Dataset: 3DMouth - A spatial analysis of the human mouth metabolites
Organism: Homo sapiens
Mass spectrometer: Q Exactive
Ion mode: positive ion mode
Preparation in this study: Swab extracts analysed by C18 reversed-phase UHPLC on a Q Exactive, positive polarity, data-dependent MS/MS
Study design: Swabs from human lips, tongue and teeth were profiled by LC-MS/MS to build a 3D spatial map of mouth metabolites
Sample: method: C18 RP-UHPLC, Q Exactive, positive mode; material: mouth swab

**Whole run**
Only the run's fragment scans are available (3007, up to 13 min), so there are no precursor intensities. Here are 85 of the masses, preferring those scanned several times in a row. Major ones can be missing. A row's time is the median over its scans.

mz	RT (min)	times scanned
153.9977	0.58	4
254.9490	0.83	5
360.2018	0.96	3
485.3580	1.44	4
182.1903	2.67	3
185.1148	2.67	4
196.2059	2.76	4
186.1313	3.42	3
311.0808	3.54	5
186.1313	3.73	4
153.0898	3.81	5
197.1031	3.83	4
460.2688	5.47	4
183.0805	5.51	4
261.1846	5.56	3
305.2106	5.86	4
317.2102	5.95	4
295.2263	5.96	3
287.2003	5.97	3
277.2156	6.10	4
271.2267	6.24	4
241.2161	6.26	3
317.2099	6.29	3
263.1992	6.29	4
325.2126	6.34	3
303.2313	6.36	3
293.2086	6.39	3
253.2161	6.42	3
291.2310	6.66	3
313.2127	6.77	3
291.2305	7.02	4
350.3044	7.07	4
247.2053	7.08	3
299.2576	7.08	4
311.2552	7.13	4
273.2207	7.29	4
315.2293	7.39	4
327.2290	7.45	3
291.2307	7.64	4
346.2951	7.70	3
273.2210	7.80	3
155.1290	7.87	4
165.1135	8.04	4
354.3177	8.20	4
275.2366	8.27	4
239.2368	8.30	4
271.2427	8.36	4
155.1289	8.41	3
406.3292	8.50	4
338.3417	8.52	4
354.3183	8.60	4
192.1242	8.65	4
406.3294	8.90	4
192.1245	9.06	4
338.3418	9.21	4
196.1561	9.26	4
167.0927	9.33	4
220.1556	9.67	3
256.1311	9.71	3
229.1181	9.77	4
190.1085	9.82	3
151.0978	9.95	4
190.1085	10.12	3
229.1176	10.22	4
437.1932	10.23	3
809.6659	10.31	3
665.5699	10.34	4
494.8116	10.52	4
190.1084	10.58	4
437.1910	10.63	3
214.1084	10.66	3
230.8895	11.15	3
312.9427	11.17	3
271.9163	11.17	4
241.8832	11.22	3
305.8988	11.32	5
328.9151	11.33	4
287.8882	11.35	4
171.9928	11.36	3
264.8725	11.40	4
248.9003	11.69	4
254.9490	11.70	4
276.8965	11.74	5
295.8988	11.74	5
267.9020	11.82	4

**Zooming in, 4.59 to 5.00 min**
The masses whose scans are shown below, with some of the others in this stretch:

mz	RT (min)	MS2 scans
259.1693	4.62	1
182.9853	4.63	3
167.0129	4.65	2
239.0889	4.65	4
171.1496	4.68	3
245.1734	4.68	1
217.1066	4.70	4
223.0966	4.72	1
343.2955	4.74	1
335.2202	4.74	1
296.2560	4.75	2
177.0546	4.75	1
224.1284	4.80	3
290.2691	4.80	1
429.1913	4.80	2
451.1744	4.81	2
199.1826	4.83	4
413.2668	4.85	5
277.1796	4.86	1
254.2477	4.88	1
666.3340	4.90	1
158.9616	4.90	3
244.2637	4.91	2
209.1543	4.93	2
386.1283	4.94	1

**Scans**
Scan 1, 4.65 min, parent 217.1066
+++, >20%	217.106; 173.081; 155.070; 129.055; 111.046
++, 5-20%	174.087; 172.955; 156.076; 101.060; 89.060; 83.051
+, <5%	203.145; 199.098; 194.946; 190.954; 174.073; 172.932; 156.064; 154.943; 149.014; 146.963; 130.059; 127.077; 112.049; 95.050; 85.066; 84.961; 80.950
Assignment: Small ions: 101.060 C5H9O2+, 89.060 C4H9O2+.

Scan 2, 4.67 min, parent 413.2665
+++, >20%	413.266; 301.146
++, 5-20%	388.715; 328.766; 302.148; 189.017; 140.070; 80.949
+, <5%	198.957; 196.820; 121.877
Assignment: Ion formula C24H38NaO4+; adduct and structure open.

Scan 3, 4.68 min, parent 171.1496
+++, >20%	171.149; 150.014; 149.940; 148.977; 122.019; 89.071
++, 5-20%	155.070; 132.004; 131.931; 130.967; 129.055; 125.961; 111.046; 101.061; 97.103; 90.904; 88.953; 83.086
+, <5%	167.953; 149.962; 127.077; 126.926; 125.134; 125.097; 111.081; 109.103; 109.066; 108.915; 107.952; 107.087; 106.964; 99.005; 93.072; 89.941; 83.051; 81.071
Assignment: C9H19N2O+; most likely C9H18N2O as [M+H]+. No structure assigned.

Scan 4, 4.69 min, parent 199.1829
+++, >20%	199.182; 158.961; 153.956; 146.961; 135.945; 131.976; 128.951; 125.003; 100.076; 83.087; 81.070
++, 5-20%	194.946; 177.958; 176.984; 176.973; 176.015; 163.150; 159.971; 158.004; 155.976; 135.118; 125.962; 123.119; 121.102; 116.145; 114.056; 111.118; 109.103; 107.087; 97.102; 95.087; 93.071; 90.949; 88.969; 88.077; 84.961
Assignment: Small ions: 111.118 C8H15+, 100.076 C5H10NO+, 88.077 C4H10NO+, 81.070 C6H9+.

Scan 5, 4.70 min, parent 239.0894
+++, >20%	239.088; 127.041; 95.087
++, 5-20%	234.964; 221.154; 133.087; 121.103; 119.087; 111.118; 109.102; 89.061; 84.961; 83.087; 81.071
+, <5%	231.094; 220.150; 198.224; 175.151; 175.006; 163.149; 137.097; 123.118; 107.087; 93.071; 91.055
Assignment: Best ion formula, uncertain: C10H16NaO5+. This ion alone may not settle the call.

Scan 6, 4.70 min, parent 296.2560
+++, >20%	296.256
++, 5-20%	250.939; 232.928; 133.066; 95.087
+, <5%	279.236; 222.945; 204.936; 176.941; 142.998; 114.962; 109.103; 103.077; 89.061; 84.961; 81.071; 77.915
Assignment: Ion formula C16H35NNaO2+; adduct and structure open. This ion alone may not settle the call.

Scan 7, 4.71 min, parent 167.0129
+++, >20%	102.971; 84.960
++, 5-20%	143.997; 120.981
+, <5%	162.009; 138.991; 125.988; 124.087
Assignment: Reads as inorganic or metal-containing ion. Estimated probability 0.80.

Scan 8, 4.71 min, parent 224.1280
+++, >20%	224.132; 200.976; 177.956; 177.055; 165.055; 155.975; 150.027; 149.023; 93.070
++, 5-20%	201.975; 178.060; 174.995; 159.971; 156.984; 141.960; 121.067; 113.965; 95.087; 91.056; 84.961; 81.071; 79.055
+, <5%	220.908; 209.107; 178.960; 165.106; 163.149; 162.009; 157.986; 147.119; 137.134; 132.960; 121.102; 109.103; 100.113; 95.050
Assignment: Neutral losses: C3H9N to 165.055. Small ions: 95.087 C7H11+, 93.070 C7H9+, 81.071 C6H9+, 79.055 C6H7+.

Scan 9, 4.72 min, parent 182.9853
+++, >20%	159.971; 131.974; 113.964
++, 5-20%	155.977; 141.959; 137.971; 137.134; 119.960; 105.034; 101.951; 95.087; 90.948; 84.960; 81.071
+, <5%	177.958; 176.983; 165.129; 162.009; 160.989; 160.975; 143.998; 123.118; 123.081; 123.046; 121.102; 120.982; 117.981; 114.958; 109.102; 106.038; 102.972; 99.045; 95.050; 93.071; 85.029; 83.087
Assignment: Reads as inorganic or metal-containing ion. Estimated probability 0.80.

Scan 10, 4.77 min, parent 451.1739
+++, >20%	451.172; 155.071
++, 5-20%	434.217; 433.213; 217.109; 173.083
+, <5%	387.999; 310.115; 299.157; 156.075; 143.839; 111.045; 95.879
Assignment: Best ion formula, uncertain: C24H28NaO7+. This ion alone may not settle the call.

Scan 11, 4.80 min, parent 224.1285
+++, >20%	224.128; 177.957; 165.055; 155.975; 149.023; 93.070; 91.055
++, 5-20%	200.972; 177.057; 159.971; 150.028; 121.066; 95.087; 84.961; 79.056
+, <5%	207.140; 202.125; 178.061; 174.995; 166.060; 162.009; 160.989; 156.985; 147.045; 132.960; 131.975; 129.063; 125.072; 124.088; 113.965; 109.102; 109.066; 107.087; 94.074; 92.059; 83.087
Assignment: Neutral losses: C3H9N to 165.055, C5H7NO3 to 95.087. Ion formula C12H18NO3+; adduct and structure open.

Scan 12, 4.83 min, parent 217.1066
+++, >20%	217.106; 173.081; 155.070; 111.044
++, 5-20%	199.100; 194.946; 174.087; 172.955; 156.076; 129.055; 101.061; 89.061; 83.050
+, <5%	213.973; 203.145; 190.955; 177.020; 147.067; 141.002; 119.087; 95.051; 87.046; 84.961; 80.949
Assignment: Best ion formula, uncertain: C9H14N4NaO+. This spectrum alone may not be enough to confirm it.

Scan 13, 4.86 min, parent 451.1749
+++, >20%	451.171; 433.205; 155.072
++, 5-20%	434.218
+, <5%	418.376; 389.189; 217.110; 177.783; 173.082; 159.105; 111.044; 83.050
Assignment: Small ions: 111.044 C6H7O2+, 83.050 C5H7O+.

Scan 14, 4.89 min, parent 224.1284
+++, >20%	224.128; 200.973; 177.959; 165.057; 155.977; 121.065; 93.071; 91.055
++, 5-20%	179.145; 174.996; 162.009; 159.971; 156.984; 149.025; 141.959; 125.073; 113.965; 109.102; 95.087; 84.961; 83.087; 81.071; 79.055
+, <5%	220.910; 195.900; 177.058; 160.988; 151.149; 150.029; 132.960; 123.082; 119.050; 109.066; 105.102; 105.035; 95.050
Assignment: Neutral losses: C5H7NO3 to 95.087. Ion formula C12H18NO3+; adduct and structure open. A better scan would help confirm this. Some main peaks are unassigned, so the spectrum may be mixed.

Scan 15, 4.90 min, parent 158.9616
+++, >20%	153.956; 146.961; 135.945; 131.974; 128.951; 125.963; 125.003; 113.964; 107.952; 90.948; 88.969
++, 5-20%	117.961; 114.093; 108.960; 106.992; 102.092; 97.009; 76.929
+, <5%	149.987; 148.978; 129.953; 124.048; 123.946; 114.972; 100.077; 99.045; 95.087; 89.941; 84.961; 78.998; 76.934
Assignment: Reads as salt cluster ion. Estimated probability 0.80.

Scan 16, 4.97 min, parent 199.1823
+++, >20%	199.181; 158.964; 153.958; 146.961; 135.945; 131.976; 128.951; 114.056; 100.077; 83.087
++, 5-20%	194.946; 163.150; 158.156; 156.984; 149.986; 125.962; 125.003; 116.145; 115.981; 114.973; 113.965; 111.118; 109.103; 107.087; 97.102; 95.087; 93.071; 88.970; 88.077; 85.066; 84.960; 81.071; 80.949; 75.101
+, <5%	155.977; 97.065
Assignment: Small ions: 116.145 C7H18N+, 111.118 C8H15+, 97.102 C7H13+.

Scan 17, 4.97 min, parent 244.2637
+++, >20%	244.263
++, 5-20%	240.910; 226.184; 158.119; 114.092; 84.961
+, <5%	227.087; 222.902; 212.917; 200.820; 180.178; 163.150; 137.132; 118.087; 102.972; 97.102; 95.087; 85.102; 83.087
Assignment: Not annotated.

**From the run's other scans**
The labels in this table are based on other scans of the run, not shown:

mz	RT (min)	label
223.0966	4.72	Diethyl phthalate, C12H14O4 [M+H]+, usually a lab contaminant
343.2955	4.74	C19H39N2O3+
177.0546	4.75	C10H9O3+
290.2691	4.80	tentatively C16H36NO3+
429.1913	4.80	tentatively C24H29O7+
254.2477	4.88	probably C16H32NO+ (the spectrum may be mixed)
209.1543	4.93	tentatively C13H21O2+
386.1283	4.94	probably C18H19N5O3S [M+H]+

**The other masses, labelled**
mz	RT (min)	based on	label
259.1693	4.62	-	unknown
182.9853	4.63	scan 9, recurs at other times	probably an inorganic or metal-containing ion (perhaps background, or a peak's tail)
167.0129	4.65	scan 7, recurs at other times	probably an inorganic or metal-containing ion (perhaps background, or a peak's tail)
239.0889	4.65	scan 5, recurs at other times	tentatively C10H16NaO5+ (perhaps background, or a peak's tail)
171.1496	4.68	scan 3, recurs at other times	probably C9H18N2O [M+H]+ (perhaps background, or a peak's tail)
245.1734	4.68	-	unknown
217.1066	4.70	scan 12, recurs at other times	tentatively C9H14N4NaO+ (perhaps background, or a peak's tail)
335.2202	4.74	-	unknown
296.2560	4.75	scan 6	probably C16H35NNaO2+
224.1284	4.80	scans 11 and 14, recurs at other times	probably C12H18NO3+ (perhaps background, or a peak's tail)
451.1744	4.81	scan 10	tentatively C24H28NaO7+
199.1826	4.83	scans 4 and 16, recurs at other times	unknown (perhaps background, or a peak's tail)
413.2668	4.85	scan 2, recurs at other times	probably C24H38NaO4+ (perhaps background, or a peak's tail)
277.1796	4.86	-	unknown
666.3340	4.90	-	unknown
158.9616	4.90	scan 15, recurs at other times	probably a salt cluster ion (perhaps background, or a peak's tail)
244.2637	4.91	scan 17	unknown